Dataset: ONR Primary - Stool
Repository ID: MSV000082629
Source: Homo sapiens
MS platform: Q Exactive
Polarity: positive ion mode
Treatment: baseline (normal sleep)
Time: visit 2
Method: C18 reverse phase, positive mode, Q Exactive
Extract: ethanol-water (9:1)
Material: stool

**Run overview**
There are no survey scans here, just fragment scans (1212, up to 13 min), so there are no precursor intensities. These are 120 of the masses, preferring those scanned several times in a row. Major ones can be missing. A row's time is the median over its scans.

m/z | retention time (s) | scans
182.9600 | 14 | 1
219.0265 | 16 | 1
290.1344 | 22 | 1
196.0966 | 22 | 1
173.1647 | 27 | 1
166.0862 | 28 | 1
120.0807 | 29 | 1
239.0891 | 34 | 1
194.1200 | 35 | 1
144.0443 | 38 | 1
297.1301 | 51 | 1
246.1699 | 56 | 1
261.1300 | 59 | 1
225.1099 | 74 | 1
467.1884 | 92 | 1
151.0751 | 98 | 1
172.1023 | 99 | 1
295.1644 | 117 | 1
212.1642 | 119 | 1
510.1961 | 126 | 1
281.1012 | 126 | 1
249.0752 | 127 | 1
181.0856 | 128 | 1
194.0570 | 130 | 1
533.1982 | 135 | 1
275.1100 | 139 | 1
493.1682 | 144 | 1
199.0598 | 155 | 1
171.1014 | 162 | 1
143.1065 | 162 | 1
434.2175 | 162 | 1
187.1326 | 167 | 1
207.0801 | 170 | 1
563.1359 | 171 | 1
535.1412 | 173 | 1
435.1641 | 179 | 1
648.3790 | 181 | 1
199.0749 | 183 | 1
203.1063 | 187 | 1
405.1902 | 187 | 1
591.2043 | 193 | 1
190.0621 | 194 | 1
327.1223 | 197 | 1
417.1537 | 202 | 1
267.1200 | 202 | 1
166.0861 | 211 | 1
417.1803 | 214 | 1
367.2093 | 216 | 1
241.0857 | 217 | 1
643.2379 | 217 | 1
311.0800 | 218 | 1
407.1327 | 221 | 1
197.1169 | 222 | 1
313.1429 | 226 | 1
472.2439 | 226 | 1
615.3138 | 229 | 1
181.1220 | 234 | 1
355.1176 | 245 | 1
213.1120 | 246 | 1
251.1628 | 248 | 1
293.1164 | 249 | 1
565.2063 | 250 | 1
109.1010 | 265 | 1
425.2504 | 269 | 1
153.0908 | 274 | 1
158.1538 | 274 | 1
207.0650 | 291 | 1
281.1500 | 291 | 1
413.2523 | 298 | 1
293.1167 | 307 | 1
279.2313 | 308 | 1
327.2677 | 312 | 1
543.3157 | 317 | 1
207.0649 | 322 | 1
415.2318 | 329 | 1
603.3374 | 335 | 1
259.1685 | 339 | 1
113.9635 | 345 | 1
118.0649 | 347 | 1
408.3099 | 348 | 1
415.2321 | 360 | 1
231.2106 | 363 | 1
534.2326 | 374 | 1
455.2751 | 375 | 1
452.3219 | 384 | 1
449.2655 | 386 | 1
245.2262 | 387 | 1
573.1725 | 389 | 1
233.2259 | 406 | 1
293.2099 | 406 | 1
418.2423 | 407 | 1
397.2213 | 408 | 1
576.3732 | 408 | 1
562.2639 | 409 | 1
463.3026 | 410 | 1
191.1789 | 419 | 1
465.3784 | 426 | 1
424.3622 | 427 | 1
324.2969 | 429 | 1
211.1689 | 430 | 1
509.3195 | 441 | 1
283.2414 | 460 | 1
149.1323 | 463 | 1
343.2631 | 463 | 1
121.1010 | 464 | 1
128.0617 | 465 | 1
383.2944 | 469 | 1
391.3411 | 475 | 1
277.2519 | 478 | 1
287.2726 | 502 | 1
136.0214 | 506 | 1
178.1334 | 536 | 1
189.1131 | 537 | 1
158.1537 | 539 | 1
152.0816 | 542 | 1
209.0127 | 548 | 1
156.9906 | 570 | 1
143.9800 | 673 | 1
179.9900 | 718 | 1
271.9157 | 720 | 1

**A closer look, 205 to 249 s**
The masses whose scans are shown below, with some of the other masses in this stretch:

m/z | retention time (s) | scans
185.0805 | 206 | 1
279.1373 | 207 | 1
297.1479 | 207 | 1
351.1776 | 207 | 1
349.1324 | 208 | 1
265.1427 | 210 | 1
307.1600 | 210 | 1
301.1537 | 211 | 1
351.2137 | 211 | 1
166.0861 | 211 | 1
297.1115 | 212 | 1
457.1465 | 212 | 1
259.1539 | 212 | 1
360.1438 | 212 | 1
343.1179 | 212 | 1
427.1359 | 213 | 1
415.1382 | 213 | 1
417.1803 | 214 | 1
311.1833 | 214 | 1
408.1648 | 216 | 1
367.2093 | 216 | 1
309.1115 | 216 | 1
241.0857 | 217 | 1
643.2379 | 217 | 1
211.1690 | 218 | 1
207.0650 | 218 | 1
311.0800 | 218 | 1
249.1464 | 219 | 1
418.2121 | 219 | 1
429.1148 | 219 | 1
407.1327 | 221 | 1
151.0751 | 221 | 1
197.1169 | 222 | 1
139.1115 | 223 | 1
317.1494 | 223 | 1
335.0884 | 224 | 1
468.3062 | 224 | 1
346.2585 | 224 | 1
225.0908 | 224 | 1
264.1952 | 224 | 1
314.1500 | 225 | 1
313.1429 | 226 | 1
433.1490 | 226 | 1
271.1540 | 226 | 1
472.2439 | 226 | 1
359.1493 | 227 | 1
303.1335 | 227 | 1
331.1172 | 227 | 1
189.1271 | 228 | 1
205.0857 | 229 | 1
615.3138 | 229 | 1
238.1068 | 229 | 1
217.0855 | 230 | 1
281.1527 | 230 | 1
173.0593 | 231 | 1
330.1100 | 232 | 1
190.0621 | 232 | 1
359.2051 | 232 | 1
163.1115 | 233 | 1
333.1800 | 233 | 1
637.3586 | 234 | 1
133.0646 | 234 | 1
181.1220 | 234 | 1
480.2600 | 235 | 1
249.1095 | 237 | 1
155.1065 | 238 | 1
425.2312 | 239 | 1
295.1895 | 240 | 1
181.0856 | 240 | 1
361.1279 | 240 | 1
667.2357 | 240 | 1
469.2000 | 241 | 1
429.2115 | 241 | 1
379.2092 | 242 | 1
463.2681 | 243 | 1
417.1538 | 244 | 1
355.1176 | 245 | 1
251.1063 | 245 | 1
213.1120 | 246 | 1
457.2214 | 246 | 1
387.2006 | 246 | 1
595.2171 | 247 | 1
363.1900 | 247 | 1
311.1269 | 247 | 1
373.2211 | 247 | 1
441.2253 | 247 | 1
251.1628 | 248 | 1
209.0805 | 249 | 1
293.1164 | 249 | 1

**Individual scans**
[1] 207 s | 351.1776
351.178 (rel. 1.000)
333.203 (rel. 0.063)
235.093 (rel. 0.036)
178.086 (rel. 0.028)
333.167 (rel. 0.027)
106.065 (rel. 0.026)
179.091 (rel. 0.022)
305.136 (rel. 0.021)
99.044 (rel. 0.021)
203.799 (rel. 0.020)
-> Ion formula probably C17H28NaO6+. A better scan would help confirm this.

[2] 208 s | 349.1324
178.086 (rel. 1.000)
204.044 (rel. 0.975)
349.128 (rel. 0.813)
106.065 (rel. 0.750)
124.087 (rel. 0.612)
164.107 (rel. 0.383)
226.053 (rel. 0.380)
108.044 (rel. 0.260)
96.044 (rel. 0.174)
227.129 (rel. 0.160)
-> Tentative formulas, best first: C16H21N4O3S+, score 0.80. Top candidate: [M+H]+ of C16H20N4O3S. Assuming C16H21N4O3S+: peaks explained: 227.129 C13H15N4+, 226.053 C10H12NO3S+, 178.086 C10H12NO2+, 164.107 C10H14NO+, 124.087 C6H10N3+, 108.044 C6H6NO+, 106.065 C7H8N+, 96.044 C5H6NO+.

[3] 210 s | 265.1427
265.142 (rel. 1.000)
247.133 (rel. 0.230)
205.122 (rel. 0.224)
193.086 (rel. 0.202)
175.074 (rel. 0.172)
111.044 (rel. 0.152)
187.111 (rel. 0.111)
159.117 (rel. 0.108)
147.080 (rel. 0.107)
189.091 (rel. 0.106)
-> Ion formula C15H21O4+; adduct and structure open. A better scan would help confirm this.
Fragment ions: 111.044 C6H7O2+ loss of C9H14O2; 147.080 C10H11O+ loss of C5H10O3; 159.117 C12H15+ loss of C3H6O4; 175.074 C11H11O2+ loss of C4H10O2; 187.111 C13H15O+ loss of C2H6O3; 189.091 C12H13O2+ loss of C3H8O2; 193.086 C11H13O3+ loss of C4H8O; 205.122 C13H17O2+ loss of C2H4O2; 247.133 C15H19O3+ loss of H2O; 265.142 precursor

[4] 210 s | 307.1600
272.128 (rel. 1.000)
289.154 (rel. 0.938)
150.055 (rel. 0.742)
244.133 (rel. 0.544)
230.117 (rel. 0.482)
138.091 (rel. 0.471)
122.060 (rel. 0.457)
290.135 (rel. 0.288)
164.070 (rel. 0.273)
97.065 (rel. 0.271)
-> Fragments with one fitting formula: 138.091 C8H12NO+, 122.060 C7H8NO+, 97.065 C6H9O+.

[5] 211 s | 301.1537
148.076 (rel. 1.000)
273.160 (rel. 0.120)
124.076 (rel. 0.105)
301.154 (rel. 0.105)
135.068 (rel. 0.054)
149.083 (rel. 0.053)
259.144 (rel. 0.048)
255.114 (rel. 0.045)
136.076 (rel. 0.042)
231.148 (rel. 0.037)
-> Ion formula C17H21N2O3+; adduct and structure open.
Fragment ions: 124.076 C7H10NO+ loss of C10H11NO2; 136.076 C8H10NO+ loss of C9H11NO2; 148.076 C9H10NO+ loss of C8H11NO2; 259.144 C15H19N2O2+ loss of C2H2O; 273.160 C16H21N2O2+ loss of CO; 301.154 precursor

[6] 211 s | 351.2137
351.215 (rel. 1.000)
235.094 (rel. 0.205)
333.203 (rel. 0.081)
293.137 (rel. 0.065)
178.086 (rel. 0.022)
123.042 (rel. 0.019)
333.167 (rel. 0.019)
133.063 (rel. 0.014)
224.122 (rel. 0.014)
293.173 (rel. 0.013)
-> Ion C18H32NaO5+, likely [M+Na]+ of C18H32O5; structure open.
Fragment ions: 123.042 C5H8NaO2+; 133.063 C7H10NaO+; 235.094 C11H16NaO4+ loss of C7H16O; 293.137 C14H22NaO5+ loss of C4H10; 333.203 C18H30NaO4+ loss of H2O; 351.215 precursor

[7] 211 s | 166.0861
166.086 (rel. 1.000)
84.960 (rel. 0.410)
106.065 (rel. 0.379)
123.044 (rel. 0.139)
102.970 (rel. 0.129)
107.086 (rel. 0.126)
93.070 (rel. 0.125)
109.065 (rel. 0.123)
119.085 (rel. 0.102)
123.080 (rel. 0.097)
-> Ion formula C9H12NO2+; adduct and structure open.
Candidates for C9H11NO2 [M+H]+, with the chance of each: 3-(4-Aminophenyl)propionic acid, Nc1ccc(CCC(=O)O)cc1: 13%; other: 87%
Fragment ions: 93.070 C7H9+ loss of C2H3NO2; 106.065 C7H8N+ loss of C2H4O2; 107.086 C8H11+ loss of CHNO2; 109.065 C7H9O+ loss of C2H3NO; 123.044 C7H7O2+ loss of C2H5N; 123.080 C8H11O+ loss of HNCO; 166.086 precursor

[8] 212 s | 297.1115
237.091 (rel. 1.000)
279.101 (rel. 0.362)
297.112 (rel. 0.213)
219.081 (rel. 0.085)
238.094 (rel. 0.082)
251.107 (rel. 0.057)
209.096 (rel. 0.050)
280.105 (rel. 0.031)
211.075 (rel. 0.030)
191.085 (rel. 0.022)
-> Ion formula C18H17O4+; adduct and structure open.
Fragment ions: 209.096 C15H13O+ loss of C3H4O3; 219.081 C16H11O+ loss of C2H6O3; 237.091 C16H13O2+ loss of C2H4O2; 251.107 C17H15O2+ loss of CH2O2; 279.101 C18H15O3+ loss of H2O; 297.112 precursor

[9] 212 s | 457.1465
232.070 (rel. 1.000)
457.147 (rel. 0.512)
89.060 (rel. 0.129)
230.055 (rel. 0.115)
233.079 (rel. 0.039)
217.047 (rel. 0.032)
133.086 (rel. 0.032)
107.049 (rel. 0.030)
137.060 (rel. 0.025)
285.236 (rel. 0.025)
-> Ion C22H26NaO9+, likely [M+Na]+ of C22H26O9; structure open.
Candidates for C22H26O9 [M+Na]+, with the chance of each: COc1cc(C(=O)C(CO)Oc2c(OC)cc(C=CCO)cc2OC)cc(OC)c1O (in silico): 12%; COc1cc(C(O)C(CO)Oc2c(OC)cc(C=CCO)cc2OC)cc2c1OCO2 (in silico): 5%; other: 83%
Fragment ions: 89.060 C4H9O2+; 230.055 C11H11NaO4+•; 232.070 C11H13NaO4+•; 457.147 precursor

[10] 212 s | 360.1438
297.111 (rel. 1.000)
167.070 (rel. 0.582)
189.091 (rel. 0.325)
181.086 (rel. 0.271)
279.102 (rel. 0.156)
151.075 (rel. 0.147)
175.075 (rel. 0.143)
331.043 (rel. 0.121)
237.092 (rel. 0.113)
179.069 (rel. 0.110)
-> Ion formula probably C19H22NO6+.
Fragment ions: 151.075 C9H11O2+; 167.070 C9H11O3+ loss of C10H11NO3; 175.075 C11H11O2+ loss of C8H11NO4; 179.069 C10H11O3+ loss of C9H11NO3; 181.086 C10H13O3+ loss of C9H9NO3; 189.091 C12H13O2+ loss of C7H9NO4; 237.092 C16H13O2+ loss of C3H9NO4; 279.102 C18H15O3+; 297.111 C18H17O4+ loss of CH5NO2

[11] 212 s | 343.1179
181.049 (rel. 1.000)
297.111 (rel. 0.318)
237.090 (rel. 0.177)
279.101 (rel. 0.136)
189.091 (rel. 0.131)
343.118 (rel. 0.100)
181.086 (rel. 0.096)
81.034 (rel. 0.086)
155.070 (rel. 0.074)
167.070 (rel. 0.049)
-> Ion C19H19O6+, likely [M+H]+ of C19H18O6; structure open.
Fragment ions: 81.034 C5H5O+; 155.070 C8H11O3+ loss of C11H8O3; 167.070 C9H11O3+ loss of C10H8O3; 181.049 C9H9O4+ loss of C10H10O2; 181.086 C10H13O3+ loss of C9H6O3; 189.091 C12H13O2+ loss of C7H6O4; 237.090 C16H13O2+ loss of C3H6O4; 279.101 C18H15O3+ loss of CH2O2 + H2O; 297.111 C18H17O4+ loss of CH2O2; 343.118 precursor

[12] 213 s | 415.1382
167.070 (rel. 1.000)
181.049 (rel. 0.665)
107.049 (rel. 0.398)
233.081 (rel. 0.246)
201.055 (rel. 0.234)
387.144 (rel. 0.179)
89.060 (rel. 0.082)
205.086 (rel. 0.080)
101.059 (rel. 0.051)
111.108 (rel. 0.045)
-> Ion formula C22H23O8+; adduct and structure open.
Fragment ions: 89.060 C4H9O2+; 101.059 C5H9O2+; 107.049 C7H7O+; 167.070 C9H11O3+; 181.049 C9H9O4+; 201.055 C12H9O3+; 205.086 C12H13O3+; 233.081 C13H13O4+ loss of C9H10O4; 387.144 C21H23O7+ loss of CO

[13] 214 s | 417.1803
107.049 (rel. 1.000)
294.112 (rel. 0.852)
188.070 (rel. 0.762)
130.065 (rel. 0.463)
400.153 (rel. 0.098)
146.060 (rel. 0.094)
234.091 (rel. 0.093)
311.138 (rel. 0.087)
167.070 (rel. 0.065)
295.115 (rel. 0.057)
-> Ion C25H25N2O4+, likely [M+H]+ of C25H24N2O4; structure open.
Fragment ions: 107.049 C7H7O+; 130.065 C9H8N+; 146.060 C9H8NO+; 167.070 C9H11O3+; 188.070 C11H10NO2+; 234.091 C16H12NO+ loss of C9H13NO3; 294.112 C18H16NO3+ loss of C7H9NO; 311.138 C18H19N2O3+ loss of C7H6O; 400.153 C25H22NO4+ loss of NH3

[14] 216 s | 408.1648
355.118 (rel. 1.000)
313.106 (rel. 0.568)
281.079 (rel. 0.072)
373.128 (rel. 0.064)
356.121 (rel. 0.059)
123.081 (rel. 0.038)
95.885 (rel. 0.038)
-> Ion C20H26NO8+, likely [M+NH4]+ of C20H22O8; structure open.
Candidates for C20H22O8 [M+NH4]+, with the chance of each: COc1cc(CCC(=O)O)cc(-c2cc(CCC(=O)O)cc(OC)c2O)c1O: 19%; other: 81%
Fragment ions: 313.106 C18H17O5+; 355.118 C20H19O6+ loss of 2 H2O + NH3; 373.128 C20H21O7+ loss of H2O + NH3

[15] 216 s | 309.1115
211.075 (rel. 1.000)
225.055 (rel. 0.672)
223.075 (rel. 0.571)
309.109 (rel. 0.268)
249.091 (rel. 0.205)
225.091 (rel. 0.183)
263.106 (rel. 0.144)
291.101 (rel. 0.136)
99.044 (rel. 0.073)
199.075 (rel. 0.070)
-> Ion formula C19H17O4+; adduct and structure open.
Fragment ions: 99.044 C5H7O2+; 199.075 C13H11O2+ loss of C6H6O2; 211.075 C14H11O2+ loss of C5H6O2; 223.075 C15H11O2+ loss of C4H6O2; 225.055 C14H9O3+ loss of C5H8O; 225.091 C15H13O2+ loss of C4H4O2; 249.091 C17H13O2+ loss of C2H4O2; 263.106 C18H15O2+ loss of CH2O2; 291.101 C19H15O3+ loss of H2O; 309.109 precursor

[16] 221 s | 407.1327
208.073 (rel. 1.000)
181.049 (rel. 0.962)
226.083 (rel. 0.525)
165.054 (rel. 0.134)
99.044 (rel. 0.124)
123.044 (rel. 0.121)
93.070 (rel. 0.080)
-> Ion C20H23O9+, likely [M+H]+ of C20H22O9; structure open.
Candidates for C20H22O9 [M+H]+, with the chance of each: COc1cc(C(=O)C(CO)Oc2c(OC)cc(C=O)cc2OC)cc(OC)c1O (in silico): 13%; other: 87%
Fragment ions: 93.070 C7H9+; 99.044 C5H7O2+; 123.044 C7H7O2+; 165.054 C9H9O3+; 181.049 C9H9O4+; 208.073 C11H12O4+•; 226.083 C11H14O5+•

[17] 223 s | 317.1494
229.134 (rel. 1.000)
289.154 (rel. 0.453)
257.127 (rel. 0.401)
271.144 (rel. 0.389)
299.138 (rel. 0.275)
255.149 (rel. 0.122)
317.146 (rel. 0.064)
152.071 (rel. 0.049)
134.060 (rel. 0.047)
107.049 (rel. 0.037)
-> Ion C17H21N2O4+, likely [M+H]+ of C17H20N2O4; structure open.
Candidates for C17H20N2O4 [M+H]+, with the chance of each: CCC1=C(C)C(=O)NC1=Cc1[nH]c(C=O)c(CCC(=O)O)c1C (in silico): 11%; CCC1=C(C)C(=Cc2[nH]c(C=O)c(CCC(=O)O)c2C)NC1=O (in silico): 5%; other: 84%
Fragment ions: 134.060 C8H8NO+ loss of C9H13NO3; 152.071 C8H10NO2+ loss of C9H11NO2; 229.134 C14H17N2O+ loss of C3H4O3; 255.149 C16H19N2O+ loss of CH2O3; 257.127 C15H17N2O2+ loss of C2H4O2; 271.144 C16H19N2O2+ loss of CH2O2; 289.154 C16H21N2O3+ loss of CO; 317.146 precursor

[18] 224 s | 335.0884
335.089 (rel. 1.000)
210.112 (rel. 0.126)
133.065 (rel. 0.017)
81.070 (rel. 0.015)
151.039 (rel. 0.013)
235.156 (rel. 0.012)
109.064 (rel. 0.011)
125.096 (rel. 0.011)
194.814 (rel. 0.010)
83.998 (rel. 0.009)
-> Ion formula C18H16NaO5+; adduct and structure open. This ion alone may not settle the call.

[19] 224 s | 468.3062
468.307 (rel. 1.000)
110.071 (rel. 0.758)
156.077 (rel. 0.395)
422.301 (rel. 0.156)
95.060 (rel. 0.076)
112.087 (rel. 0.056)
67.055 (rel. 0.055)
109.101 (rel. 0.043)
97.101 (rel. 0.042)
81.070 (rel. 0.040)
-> Ion C24H42N3O6+, likely [M+H]+ of C24H41N3O6; structure open.
Fragment ions: 67.055 C5H7+; 81.070 C6H9+; 95.060 C5H7N2+; 97.101 C7H13+; 109.101 C8H13+; 110.071 C5H8N3+; 112.087 C5H10N3+; 156.077 C6H10N3O2+; 422.301 C23H40N3O4+ loss of CH2O2; 468.307 precursor

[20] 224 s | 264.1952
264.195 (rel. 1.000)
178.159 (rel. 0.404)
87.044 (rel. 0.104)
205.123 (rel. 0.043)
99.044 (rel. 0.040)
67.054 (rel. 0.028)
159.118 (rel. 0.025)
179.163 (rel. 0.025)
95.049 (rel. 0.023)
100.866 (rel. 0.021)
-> Ion formula C16H26NO2+; adduct and structure open.
Fragment ions: 67.054 C5H7+ loss of C11H19NO2; 87.044 C4H7O2+ loss of C12H19N; 95.049 C6H7O+ loss of C10H19NO; 99.044 C5H7O2+ loss of C11H19N; 178.159 C12H20N+ loss of C4H6O2; 205.123 C13H17O2+ loss of C3H9N; 264.195 precursor

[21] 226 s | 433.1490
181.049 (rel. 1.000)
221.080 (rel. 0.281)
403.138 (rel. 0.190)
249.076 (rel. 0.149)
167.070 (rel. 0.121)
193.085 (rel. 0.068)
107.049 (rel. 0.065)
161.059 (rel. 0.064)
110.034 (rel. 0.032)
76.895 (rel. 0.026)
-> Ion C22H25O9+, likely [M+H]+ of C22H24O9; structure open.
Candidates for C22H24O9 [M+H]+, with the chance of each: C=C(C(=O)c1cc(OC)c(O)c(OC)c1)C(CO)C(=O)c1cc(OC)c(O)c(OC)c1: 18%; COc1cc(C2OC(=O)C3C(c4cc(OC)c(O)c(OC)c4)OCC23)cc(OC)c1O (in silico): 9%; other: 73%
Fragment ions: 107.049 C7H7O+; 161.059 C10H9O2+; 167.070 C9H11O3+; 181.049 C9H9O4+; 193.085 C11H13O3+; 221.080 C12H13O4+; 249.076 C13H13O5+ loss of C9H12O4; 403.138 C21H23O8+ loss of CH2O

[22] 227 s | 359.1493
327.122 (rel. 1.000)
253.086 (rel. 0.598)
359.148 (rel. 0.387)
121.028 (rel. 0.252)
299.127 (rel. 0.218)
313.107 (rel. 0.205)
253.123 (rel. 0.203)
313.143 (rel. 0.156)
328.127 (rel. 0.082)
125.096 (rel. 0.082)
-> Ion C20H23O6+, likely [M+H]+ of C20H22O6; structure open. Class: 2-arylbenzofuran flavonoids.
Candidates for C20H22O6 [M+H]+, with the chance of each: COc1cc(-c2cc3cc(CCCO)cc(OC)c3o2)cc(OC)c1O: 49%; other: 51%
Fragment ions: 121.028 C7H5O2+; 125.096 C8H13O+; 253.086 C16H13O3+ loss of C4H10O3; 253.123 C17H17O2+ loss of C3H6O4; 299.127 C18H19O4+ loss of C2H4O2; 313.107 C18H17O5+ loss of C2H6O; 313.143 C19H21O4+ loss of CH2O2; 327.122 C19H19O5+ loss of CH4O; 359.148 precursor

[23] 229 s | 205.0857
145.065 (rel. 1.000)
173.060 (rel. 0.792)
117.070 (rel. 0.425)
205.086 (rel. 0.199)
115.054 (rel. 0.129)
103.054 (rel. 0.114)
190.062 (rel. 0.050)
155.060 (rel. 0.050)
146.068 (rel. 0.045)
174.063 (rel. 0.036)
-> Ion formula C12H13O3+; adduct and structure open.
Fragment ions: 103.054 C8H7+ loss of C4H6O3; 115.054 C9H7+ loss of C3H6O3; 117.070 C9H9+ loss of C3H4O3; 145.065 C10H9O+ loss of C2H4O2; 173.060 C11H9O2+ loss of CH4O; 205.086 precursor

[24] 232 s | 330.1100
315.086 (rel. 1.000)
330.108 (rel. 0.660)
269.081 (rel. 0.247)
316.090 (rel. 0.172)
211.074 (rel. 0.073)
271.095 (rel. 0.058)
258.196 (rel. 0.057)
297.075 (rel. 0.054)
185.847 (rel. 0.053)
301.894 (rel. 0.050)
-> Tentative formulas, best first: C14H21NO6P+, score 0.35.

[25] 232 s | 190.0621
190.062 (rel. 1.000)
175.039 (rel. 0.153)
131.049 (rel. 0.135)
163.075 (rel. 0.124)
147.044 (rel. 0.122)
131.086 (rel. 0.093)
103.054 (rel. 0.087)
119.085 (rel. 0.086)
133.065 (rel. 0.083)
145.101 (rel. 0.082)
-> Probably not a sample metabolite as such: calcium adduct ion, CaC5H14N2O3+.

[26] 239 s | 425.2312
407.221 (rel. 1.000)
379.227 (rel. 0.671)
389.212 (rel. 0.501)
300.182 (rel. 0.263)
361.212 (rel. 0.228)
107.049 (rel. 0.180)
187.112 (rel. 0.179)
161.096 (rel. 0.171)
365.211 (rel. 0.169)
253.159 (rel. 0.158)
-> Ion formula C26H33O5+; adduct and structure open.
Fragment ions: 107.049 C7H7O+; 161.096 C11H13O+; 187.112 C13H15O+; 253.159 C18H21O+ loss of C8H12O4; 365.211 C24H29O3+ loss of C2H4O2; 379.227 C25H31O3+ loss of CH2O2; 389.212 C26H29O3+ loss of 2 H2O; 407.221 C26H31O4+ loss of H2O

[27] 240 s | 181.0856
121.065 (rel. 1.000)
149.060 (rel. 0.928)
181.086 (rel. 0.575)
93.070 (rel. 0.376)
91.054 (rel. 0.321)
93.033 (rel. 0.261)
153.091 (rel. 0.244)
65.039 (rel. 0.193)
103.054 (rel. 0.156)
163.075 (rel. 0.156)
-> Ion formula C10H13O3+; adduct and structure open.
Fragment ions: 65.039 C5H5+ loss of C5H8O3; 91.054 C7H7+ loss of C3H6O3; 93.033 C6H5O+ loss of C4H8O2; 93.070 C7H9+ loss of C3H4O3; 103.054 C8H7+ loss of C2H6O3; 121.065 C8H9O+ loss of C2H4O2; 149.060 C9H9O2+ loss of CH4O; 153.091 C9H13O2+ loss of CO; 163.075 C10H11O2+ loss of H2O; 181.086 precursor

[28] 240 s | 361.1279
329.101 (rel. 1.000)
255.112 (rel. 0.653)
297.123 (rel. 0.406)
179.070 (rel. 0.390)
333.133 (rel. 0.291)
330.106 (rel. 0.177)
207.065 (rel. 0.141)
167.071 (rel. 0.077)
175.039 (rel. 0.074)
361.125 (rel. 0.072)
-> Ion formula C19H21O7+; adduct and structure open.
Fragment ions: 167.071 C9H11O3+ loss of C10H10O4; 175.039 C10H7O3+ loss of C9H14O4; 179.070 C10H11O3+ loss of C9H10O4; 207.065 C11H11O4+ loss of C8H10O3; 329.101 C18H17O6+ loss of CH4O; 333.133 C18H21O6+ loss of CO; 361.125 precursor

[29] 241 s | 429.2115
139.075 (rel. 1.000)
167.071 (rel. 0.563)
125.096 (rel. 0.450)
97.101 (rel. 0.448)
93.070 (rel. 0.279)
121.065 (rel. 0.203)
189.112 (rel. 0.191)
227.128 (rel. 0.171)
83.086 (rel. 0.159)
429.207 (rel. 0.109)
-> Ion formula C21H33O9+; adduct and structure open.
Fragment ions: 83.086 C6H11+; 93.070 C7H9+; 97.101 C7H13+; 121.065 C8H9O+; 125.096 C8H13O+; 139.075 C8H11O2+; 167.071 C9H11O3+; 189.112 C9H17O4+; 227.128 C12H19O4+; 429.207 precursor

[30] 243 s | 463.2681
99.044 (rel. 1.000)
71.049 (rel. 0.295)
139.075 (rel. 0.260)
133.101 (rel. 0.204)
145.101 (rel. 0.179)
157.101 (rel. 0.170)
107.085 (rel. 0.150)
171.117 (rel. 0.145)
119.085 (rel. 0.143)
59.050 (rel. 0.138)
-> Ion formula C26H39O7+; adduct and structure open.
Fragment ions: 59.050 C3H7O+; 71.049 C4H7O+; 99.044 C5H7O2+; 107.085 C8H11+; 119.085 C9H11+; 133.101 C10H13+; 139.075 C8H11O2+; 145.101 C11H13+; 157.101 C12H13+; 171.117 C13H15+

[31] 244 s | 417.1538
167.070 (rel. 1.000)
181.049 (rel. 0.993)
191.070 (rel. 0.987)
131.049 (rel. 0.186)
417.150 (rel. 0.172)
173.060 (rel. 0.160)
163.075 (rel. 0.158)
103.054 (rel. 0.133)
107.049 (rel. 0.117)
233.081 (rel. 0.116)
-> Ion formula C22H25O8+; adduct and structure open.
Fragment ions: 103.054 C8H7+; 107.049 C7H7O+; 131.049 C9H7O+; 163.075 C10H11O2+; 167.070 C9H11O3+; 173.060 C11H9O2+; 181.049 C9H9O4+; 191.070 C11H11O3+; 233.081 C13H13O4+ loss of C9H12O4; 417.150 precursor

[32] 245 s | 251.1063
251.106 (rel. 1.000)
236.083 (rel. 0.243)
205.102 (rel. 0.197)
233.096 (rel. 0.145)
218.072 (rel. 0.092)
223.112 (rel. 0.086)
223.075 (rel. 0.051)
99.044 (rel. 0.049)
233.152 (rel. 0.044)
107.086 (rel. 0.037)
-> Ion formula C17H15O2+; adduct and structure open.
Fragment ions: 99.044 C5H7O2+ loss of C12H8; 205.102 C16H13+ loss of CH2O2; 218.072 C16H10O+•; 223.075 C15H11O2+ loss of C2H4; 223.112 C16H15O+ loss of CO; 233.096 C17H13O+ loss of H2O; 236.083 C16H12O2+•; 251.106 precursor

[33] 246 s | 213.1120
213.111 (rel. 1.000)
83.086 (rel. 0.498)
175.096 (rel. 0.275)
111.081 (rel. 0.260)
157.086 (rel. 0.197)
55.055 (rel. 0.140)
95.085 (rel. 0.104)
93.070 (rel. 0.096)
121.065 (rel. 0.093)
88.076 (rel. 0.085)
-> Ion formula C11H17O4+; adduct and structure open.
Fragment ions: 55.055 C4H7+ loss of C7H10O4; 83.086 C6H11+ loss of C5H6O4; 93.070 C7H9+ loss of C4H8O4; 95.085 C7H11+ loss of C4H6O4; 111.081 C7H11O+ loss of C4H6O3; 121.065 C8H9O+ loss of C3H8O3; 157.086 C8H13O3+ loss of C3H4O; 175.096 C8H15O4+ loss of C3H2; 213.111 precursor

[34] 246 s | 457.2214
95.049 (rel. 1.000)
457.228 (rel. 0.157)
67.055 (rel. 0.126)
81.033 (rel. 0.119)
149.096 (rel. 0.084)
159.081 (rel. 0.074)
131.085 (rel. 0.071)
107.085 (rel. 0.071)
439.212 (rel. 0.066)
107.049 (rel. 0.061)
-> Ion formula C26H33O7+; adduct and structure open.
Fragment ions: 67.055 C5H7+; 81.033 C5H5O+; 95.049 C6H7O+; 107.049 C7H7O+; 107.085 C8H11+; 131.085 C10H11+; 149.096 C10H13O+; 159.081 C11H11O+; 439.212 C26H31O6+ loss of H2O

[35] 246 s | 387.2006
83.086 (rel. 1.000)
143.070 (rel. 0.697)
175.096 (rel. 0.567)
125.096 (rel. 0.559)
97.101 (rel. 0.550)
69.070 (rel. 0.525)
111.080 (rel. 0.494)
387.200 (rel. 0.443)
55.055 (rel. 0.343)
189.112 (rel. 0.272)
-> Ion formula C19H31O8+; adduct and structure open.
Fragment ions: 55.055 C4H7+; 69.070 C5H9+; 83.086 C6H11+; 97.101 C7H13+; 111.080 C7H11O+; 125.096 C8H13O+; 143.070 C7H11O3+; 175.096 C8H15O4+; 189.112 C9H17O4+ loss of C10H14O4; 387.200 precursor

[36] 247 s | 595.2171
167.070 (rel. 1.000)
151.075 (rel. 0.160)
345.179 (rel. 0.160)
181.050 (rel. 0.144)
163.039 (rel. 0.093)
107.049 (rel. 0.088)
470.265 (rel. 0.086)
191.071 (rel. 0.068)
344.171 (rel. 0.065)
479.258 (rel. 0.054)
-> Fragments with one fitting formula: 167.070 C9H11O3+, 107.049 C7H7O+.

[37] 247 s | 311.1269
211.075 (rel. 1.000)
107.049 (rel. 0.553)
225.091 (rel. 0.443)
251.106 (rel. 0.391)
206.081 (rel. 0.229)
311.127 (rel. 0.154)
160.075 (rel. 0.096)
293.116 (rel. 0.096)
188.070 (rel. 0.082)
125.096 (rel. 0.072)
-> Ion formula C19H19O4+; adduct and structure open.
Fragment ions: 107.049 C7H7O+; 125.096 C8H13O+ loss of C11H6O3; 211.075 C14H11O2+ loss of C5H8O2; 225.091 C15H13O2+ loss of C4H6O2; 251.106 C17H15O2+ loss of C2H4O2; 311.127 precursor

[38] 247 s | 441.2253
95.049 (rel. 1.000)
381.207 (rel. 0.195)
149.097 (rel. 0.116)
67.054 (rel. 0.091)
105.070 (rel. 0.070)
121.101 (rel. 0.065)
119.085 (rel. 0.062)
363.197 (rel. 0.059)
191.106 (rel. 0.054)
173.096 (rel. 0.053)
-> Ion formula C26H33O6+; adduct and structure open.
Fragment ions: 67.054 C5H7+; 95.049 C6H7O+; 105.070 C8H9+; 119.085 C9H11+; 121.101 C9H13+; 173.096 C12H13O+; 191.106 C12H15O2+; 381.207 C24H29O4+ loss of C2H4O2

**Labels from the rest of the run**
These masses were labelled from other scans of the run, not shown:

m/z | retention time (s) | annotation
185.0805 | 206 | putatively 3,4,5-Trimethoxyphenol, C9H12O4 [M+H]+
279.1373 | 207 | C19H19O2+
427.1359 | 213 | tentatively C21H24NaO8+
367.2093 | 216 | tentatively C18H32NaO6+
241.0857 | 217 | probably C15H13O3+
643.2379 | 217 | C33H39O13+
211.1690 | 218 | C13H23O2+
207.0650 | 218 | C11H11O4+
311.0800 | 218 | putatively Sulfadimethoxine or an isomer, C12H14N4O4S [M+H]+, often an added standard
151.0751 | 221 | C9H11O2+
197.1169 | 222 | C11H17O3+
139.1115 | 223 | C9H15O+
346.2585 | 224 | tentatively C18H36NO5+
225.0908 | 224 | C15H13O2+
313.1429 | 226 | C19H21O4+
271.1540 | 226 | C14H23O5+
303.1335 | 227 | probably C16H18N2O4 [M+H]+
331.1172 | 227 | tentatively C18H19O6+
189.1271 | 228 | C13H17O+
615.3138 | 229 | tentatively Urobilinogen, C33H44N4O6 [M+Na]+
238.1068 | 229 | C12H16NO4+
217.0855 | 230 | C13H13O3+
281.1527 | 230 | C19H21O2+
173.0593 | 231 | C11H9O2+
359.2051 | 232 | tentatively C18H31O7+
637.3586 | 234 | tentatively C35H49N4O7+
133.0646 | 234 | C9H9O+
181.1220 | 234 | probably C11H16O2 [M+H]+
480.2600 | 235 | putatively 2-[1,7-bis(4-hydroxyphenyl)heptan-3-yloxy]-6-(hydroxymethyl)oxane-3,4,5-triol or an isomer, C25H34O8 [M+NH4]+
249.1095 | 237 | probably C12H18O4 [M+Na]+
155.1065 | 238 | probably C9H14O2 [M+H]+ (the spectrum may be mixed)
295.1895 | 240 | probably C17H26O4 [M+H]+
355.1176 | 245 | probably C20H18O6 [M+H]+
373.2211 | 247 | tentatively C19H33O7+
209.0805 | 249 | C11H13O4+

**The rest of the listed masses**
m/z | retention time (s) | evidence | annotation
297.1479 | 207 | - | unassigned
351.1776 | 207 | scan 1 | tentatively C17H28NaO6+
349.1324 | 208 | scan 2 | unassigned
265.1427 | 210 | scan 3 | probably C15H21O4+
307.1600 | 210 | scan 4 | unassigned
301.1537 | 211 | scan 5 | C17H21N2O3+
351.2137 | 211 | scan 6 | probably C18H32O5 [M+Na]+
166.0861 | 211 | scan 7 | C9H12NO2+
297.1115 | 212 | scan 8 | C18H17O4+
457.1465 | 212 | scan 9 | probably C22H26O9 [M+Na]+
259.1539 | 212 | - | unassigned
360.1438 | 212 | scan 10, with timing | probably [M+NH4]+ of the molecule that gives 343.1179 (C19H18O6)
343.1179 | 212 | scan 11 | probably C19H18O6 [M+H]+
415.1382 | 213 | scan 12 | C22H23O8+
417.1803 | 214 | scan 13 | probably C25H24N2O4 [M+H]+
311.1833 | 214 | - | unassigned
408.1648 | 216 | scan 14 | probably C20H22O8 [M+NH4]+
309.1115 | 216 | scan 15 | C19H17O4+
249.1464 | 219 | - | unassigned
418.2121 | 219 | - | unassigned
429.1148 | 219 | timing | probably [M+Na]+ of the molecule that gives 407.1327 (C20H22O9)
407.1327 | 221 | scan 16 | probably C20H22O9 [M+H]+
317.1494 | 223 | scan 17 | probably C17H20N2O4 [M+H]+
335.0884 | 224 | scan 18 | probably C18H16NaO5+
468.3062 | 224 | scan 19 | probably C24H41N3O6 [M+H]+
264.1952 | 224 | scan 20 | C16H26NO2+
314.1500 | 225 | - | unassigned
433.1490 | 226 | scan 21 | probably C22H24O9 [M+H]+
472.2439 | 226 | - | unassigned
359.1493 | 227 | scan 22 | probably C20H22O6 [M+H]+
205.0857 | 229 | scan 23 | C12H13O3+
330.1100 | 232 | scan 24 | unassigned
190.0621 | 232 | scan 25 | probably a calcium adduct ion
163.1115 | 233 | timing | probably [M+H-H2O]+ of the molecule that gives 181.1220 (C11H16O2)
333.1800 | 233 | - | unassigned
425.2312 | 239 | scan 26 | C26H33O5+
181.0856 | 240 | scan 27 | C10H13O3+
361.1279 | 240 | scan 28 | C19H21O7+
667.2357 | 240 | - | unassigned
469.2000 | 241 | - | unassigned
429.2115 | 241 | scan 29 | C21H33O9+
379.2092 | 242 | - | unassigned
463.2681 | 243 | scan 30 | C26H39O7+
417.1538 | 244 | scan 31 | C22H25O8+
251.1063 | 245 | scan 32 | C17H15O2+
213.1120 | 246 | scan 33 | C11H17O4+
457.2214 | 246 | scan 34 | C26H33O7+
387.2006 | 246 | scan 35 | C19H31O8+
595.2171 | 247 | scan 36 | unassigned
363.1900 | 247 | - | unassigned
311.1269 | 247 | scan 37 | C19H19O4+
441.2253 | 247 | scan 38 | C26H33O6+
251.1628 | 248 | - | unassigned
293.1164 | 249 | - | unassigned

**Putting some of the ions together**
- At 212 s, 2 masses probably come from one molecule, C19H18O6: 343.1179 [M+H]+ and 360.1438 [M+NH4]+.
- At 221 s, 2 masses probably come from one molecule, C20H22O9: 407.1327 [M+H]+ and 429.1148 [M+Na]+.
- At 234 s, 2 masses probably come from one molecule, C11H16O2: 181.1220 [M+H]+ and 163.1115 [M+H-H2O]+.